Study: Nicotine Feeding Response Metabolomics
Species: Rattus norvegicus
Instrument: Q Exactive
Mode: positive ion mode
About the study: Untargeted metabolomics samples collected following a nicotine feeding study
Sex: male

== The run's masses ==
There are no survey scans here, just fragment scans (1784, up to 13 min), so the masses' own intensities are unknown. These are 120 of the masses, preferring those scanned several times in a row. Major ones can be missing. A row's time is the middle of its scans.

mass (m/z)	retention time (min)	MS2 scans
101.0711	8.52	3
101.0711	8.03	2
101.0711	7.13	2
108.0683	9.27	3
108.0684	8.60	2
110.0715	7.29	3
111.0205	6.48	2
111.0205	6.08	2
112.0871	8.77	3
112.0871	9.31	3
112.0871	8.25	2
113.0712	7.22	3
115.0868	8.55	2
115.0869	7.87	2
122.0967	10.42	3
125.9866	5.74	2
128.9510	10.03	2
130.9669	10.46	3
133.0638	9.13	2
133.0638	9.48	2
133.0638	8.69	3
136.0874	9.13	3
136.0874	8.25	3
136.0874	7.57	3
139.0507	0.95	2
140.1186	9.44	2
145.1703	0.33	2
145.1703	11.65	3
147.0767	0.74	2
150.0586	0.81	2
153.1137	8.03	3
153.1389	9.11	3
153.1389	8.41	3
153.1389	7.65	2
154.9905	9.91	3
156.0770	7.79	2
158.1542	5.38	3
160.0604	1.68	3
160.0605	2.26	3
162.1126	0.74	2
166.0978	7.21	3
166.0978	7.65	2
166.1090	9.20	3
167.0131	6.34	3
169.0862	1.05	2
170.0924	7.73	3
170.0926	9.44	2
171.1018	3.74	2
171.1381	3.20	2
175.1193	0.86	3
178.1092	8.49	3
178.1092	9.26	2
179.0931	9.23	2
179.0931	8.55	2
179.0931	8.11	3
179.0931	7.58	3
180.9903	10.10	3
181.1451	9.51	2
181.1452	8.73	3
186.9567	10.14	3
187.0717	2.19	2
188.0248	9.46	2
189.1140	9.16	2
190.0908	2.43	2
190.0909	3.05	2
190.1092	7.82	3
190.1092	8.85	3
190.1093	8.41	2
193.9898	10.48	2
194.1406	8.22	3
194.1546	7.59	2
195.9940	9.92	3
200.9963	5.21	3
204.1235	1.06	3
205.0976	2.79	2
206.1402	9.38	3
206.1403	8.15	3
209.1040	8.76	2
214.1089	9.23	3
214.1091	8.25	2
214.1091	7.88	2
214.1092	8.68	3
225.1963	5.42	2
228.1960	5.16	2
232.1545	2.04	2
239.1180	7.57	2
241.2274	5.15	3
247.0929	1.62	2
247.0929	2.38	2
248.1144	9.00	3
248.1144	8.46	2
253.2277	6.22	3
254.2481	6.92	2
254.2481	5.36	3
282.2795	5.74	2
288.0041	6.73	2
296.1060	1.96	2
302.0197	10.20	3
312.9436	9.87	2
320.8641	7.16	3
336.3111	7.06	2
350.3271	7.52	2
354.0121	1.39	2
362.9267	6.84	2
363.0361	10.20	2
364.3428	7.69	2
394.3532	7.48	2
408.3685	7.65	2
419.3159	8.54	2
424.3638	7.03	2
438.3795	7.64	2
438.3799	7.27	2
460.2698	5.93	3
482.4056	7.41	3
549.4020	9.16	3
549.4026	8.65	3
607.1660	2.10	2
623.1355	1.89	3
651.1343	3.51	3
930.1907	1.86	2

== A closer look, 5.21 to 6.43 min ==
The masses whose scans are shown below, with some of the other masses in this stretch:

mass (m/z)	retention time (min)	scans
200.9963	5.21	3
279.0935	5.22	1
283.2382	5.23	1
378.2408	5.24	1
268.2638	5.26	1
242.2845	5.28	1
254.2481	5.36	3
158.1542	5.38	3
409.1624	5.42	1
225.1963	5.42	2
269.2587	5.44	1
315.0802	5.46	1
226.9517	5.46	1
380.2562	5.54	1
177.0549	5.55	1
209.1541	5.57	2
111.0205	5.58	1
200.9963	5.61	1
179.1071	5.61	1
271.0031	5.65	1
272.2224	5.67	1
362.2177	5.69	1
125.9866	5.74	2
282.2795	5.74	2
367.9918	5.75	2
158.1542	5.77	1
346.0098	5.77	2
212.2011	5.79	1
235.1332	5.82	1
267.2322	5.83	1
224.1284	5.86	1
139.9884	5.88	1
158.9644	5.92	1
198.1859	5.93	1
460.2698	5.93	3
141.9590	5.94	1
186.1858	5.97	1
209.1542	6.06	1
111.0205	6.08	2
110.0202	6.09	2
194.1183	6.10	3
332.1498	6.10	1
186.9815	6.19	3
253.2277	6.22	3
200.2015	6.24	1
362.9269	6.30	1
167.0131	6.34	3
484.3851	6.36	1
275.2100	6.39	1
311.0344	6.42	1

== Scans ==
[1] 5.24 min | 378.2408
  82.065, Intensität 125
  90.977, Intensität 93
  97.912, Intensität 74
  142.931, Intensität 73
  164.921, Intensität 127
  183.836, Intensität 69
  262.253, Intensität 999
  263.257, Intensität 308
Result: Ion formula C18H37NO5P+; adduct and structure open.

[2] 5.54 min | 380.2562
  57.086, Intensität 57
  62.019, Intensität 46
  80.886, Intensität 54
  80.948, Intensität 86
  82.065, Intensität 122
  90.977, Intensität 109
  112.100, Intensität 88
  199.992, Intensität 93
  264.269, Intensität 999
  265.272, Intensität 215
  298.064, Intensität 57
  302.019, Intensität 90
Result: Likely the lipid SPBP 18:1;O2 (C18H38NO5P, [M+H]+). Much of the strong signal is not assigned to this ion.

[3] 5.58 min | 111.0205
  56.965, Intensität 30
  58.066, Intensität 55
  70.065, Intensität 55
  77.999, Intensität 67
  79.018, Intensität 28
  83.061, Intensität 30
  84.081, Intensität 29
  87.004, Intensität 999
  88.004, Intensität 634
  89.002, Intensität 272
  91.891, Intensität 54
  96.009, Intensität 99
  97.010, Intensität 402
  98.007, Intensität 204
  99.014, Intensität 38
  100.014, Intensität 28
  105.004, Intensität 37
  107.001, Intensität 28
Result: No confident formula. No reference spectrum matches.

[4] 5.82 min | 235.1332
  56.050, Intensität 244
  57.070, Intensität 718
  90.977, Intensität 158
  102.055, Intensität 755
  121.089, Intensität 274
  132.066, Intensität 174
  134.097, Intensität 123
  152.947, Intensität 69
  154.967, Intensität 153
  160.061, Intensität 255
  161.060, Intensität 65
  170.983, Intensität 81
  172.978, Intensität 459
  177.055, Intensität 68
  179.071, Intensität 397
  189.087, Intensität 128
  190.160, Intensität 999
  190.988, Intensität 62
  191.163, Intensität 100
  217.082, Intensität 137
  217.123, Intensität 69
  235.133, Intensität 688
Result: C14H19O3+; most likely C14H18O3 as [M+H]+. No structure assigned. Much of the strong signal is not assigned to this ion.

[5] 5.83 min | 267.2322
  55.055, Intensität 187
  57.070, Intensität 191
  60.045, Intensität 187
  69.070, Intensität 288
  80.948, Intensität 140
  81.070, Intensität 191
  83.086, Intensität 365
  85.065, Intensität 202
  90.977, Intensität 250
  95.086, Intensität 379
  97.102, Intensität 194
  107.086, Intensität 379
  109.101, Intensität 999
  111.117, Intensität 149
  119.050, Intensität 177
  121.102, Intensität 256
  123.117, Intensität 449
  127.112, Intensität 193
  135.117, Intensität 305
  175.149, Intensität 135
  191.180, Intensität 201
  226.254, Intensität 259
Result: C17H31O2+; most likely C17H30O2 as [M+H]+. No structure assigned. Estimated probability 0.79.
Assigned peaks: 55.055 C4H7+ | 57.070 C4H9+ | 69.070 C5H9+ | 81.070 C6H9+ | 83.086 C6H11+ | 85.065 C5H9O+ | 95.086 C7H11+ | 97.102 C7H13+ | 107.086 C8H11+ | 109.101 C8H13+ | 111.117 C8H15+ | 121.102 C9H13+ | 123.117 C9H15+ | 127.112 C8H15O+ | 135.117 C10H15+ | 191.180 C14H23+ (C3H8O2 lost)

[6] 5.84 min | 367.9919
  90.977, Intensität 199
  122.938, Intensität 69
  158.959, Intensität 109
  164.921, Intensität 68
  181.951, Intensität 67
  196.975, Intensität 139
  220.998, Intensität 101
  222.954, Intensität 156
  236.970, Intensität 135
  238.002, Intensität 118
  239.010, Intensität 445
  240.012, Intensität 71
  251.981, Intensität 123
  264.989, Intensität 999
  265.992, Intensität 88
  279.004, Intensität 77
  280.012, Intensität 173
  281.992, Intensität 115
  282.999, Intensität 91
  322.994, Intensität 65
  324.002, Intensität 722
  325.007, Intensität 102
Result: Likely metal adduct ion. This scan alone may not settle the call. Estimated probability 0.77.

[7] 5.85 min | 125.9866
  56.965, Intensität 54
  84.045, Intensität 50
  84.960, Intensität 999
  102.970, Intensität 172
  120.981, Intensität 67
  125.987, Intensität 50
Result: Likely calcium adduct ion: CaC3H4NO2+. Estimated probability 0.65.

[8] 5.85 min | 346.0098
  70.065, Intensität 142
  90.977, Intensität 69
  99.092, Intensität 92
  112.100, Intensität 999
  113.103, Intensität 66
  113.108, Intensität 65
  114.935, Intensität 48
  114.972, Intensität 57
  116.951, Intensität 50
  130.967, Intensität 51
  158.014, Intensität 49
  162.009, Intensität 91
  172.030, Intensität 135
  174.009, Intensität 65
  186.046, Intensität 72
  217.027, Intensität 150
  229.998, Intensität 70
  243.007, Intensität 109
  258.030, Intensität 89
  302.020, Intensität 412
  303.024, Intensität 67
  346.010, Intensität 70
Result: Mass differences fit CO2 to 302.020. Fragments with one fitting formula: 113.108 C6H13N2+, 99.092 C5H11N2+, 70.065 C4H8N+. No confident formula. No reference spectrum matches.

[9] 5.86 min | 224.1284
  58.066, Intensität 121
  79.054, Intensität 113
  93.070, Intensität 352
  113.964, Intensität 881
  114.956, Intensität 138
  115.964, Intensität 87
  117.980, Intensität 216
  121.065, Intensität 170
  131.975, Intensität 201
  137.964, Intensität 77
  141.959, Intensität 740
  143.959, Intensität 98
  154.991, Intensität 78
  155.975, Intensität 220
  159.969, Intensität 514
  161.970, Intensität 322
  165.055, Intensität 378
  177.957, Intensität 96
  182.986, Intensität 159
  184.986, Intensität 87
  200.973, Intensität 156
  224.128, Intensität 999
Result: Tentative composition C12H18NO3+. The call may need more than this one scan. Much of the strong signal is not assigned to this ion.

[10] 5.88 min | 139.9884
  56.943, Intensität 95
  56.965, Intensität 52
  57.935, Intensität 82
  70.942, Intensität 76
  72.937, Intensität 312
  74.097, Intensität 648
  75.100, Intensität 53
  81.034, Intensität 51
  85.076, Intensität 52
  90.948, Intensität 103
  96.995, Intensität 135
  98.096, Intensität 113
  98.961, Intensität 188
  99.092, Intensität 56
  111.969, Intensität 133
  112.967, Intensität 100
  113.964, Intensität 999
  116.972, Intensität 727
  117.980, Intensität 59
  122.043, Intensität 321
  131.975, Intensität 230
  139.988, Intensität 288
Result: Likely inorganic or metal-containing ion. Estimated probability 0.80.

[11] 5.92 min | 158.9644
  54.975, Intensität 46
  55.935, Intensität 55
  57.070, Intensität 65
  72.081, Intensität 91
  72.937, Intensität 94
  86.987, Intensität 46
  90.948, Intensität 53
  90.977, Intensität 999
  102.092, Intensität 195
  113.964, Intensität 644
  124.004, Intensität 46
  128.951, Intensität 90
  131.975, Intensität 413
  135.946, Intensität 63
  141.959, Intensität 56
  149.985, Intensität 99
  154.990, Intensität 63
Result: Likely salt cluster ion. Estimated probability 0.80.

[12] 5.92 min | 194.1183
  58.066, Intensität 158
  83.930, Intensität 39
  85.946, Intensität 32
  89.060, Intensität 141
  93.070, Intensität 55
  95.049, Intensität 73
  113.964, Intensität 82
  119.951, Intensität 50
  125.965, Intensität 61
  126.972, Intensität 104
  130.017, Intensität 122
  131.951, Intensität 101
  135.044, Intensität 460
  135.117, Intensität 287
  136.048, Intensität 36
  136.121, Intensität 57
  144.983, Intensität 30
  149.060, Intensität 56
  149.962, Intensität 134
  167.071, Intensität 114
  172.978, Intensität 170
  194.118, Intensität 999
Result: Tentative composition C11H16NO2+. Estimated probability 0.62.
Assigned peaks: 58.066 C3H8N+ | 93.070 C7H9+ | 95.049 C6H7O+ (C5H9NO lost) | 135.044 C8H7O2+ (C3H9N lost) | 135.117 C10H15+ (CHNO2 lost) | 149.060 C9H9O2+ (C2H7N lost) | 194.118 C11H16NO2+ precursor
Structure candidates, most likely first: (3-carboxyphenyl)methyl-trimethylazanium, C[N+](C)(C)Cc1cccc(C(=O)O)c1 as [M]+, p=34% | (4-carboxyphenyl)methyl-trimethylazanium, C[N+](C)(C)Cc1ccc(C(=O)O)cc1 as [M]+, p=12% | 1,3-Benzodioxolylbutanamine, CCC(N)Cc1ccc2c(c1)OCO2 as [M+H]+, p=5% | none of these, p=49%

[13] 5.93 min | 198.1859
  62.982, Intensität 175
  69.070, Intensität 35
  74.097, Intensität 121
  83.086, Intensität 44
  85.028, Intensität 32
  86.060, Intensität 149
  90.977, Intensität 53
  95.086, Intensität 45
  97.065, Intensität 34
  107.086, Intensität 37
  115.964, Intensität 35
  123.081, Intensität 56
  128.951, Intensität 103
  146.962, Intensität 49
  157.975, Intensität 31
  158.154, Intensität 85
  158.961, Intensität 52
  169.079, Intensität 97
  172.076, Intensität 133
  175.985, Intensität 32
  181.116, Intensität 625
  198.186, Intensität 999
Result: Tentative composition C12H24NO+. The call may need more than this one scan.

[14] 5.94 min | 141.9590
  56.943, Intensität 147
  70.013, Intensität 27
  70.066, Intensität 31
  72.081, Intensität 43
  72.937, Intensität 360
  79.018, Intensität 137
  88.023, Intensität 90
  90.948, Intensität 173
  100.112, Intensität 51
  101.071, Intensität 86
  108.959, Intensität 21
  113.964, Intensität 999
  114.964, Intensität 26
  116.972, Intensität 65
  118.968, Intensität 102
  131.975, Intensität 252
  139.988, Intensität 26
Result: Likely inorganic or metal-containing ion. Estimated probability 0.80.

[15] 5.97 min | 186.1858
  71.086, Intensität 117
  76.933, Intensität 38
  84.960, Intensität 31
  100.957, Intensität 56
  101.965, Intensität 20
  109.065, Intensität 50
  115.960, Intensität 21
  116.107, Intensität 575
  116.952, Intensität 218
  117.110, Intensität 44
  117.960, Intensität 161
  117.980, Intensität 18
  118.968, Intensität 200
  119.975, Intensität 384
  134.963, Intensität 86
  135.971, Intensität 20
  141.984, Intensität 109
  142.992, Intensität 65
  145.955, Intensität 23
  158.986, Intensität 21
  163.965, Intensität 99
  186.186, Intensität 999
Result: C11H24NO+; most likely C11H23NO as [M+H]+. No structure assigned.

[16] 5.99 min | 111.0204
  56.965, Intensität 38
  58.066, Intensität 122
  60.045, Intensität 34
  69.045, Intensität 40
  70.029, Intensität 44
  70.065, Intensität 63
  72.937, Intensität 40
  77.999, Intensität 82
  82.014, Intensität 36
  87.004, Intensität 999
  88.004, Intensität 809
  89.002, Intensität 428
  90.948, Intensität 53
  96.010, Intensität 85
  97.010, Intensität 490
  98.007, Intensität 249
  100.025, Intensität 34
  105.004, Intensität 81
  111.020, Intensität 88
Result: No confident formula. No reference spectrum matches.

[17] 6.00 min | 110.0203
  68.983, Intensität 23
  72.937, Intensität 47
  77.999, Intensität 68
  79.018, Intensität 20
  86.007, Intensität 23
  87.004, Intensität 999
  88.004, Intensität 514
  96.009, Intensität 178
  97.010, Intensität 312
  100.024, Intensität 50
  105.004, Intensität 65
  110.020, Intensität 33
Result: Likely inorganic or metal-containing ion. Estimated probability 0.91.

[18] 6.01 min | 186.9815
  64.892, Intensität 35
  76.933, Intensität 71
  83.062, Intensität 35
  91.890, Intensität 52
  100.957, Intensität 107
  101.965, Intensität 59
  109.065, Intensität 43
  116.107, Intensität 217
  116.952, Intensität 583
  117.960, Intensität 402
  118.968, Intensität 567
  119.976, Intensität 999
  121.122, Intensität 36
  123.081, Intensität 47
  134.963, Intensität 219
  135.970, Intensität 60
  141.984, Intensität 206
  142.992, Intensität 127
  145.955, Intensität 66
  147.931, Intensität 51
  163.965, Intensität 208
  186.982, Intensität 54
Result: Likely inorganic or metal-containing ion. Estimated probability 0.80.

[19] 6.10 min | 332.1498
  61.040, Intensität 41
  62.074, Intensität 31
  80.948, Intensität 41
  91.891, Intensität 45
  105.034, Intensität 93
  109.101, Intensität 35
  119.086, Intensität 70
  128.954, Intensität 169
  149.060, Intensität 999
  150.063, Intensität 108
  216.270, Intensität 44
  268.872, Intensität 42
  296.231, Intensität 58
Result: [M+NH4]+ of C18H18O5; best candidate, uncertain: Diethylene glycol dibenzoate, O=C(OCCOCCOC(=O)c1ccccc1)c1ccccc1. This scan alone may not settle the call. Estimated probability 0.70.
Assigned peaks: 105.034 C7H5O+ | 119.086 C9H11+ | 149.060 C9H9O2+
Structure candidates for C18H18O5 [M+NH4]+, most likely first: Diethylene glycol dibenzoate, O=C(OCCOCCOC(=O)c1ccccc1)c1ccccc1, p=70% | 2-phenyl-2-[(2-phenyl-1,3-dioxolan-2-yl)oxy]-1,3-dioxolane, c1ccc(C2(OC3(c4ccccc4)OCCO3)OCCO2)cc1, p=4% | none of these, p=26%

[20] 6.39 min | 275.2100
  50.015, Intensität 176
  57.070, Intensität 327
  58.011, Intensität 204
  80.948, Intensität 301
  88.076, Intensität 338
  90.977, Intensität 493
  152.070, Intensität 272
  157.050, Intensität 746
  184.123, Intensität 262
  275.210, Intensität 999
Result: Tentative composition C15H28N2NaO+. Another ion of the same compound would help confirm this.

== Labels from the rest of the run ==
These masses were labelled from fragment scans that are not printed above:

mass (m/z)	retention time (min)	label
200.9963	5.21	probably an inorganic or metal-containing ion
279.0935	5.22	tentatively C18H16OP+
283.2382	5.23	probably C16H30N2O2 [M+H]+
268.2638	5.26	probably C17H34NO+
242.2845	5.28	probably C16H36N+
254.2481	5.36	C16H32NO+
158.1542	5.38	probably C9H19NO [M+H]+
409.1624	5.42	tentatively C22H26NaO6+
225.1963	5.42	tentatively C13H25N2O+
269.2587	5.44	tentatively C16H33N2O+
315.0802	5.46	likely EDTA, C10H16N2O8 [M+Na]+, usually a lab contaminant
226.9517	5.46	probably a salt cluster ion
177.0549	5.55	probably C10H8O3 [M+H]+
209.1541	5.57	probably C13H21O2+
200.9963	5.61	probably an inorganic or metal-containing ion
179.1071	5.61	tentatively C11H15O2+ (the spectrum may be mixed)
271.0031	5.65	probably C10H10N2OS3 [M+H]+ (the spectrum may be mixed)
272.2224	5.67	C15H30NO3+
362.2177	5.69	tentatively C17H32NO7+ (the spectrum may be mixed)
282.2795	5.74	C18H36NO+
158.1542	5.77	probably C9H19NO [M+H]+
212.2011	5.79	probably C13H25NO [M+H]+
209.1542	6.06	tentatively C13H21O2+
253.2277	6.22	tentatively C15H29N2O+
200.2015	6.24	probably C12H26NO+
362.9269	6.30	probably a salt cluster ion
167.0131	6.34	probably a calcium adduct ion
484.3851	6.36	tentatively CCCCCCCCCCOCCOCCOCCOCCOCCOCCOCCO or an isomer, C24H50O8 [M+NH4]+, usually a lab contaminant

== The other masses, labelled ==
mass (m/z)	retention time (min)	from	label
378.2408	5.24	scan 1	probably C18H37NO5P+
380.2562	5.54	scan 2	likely SPBP 18:1;O2, C18H38NO5P [M+H]+ (the spectrum may be mixed)
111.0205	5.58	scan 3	not assigned
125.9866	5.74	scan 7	probably a calcium adduct ion
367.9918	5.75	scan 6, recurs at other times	probably a metal adduct ion (perhaps background, or a peak's tail)
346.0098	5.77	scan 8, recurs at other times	not assigned (perhaps background, or a peak's tail)
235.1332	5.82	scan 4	probably C14H18O3 [M+H]+ (the spectrum may be mixed)
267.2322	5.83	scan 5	probably C17H30O2 [M+H]+
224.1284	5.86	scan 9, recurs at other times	tentatively C12H18NO3+ (the spectrum may be mixed) (perhaps background, or a peak's tail)
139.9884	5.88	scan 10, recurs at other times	probably an inorganic or metal-containing ion (perhaps background, or a peak's tail)
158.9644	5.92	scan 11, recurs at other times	probably a salt cluster ion (perhaps background, or a peak's tail)
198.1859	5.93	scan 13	tentatively C12H24NO+
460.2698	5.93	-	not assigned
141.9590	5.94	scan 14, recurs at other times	probably an inorganic or metal-containing ion (perhaps background, or a peak's tail)
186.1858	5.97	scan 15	probably C11H23NO [M+H]+
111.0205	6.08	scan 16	not assigned
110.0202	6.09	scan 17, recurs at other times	probably an inorganic or metal-containing ion (perhaps background, or a peak's tail)
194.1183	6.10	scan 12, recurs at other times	tentatively C11H16NO2+ (perhaps background, or a peak's tail)
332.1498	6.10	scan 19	tentatively Diethylene glycol dibenzoate, C18H18O5 [M+NH4]+, usually a lab contaminant
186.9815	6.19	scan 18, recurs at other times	probably an inorganic or metal-containing ion (perhaps background, or a peak's tail)
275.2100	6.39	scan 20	tentatively C15H28N2NaO+
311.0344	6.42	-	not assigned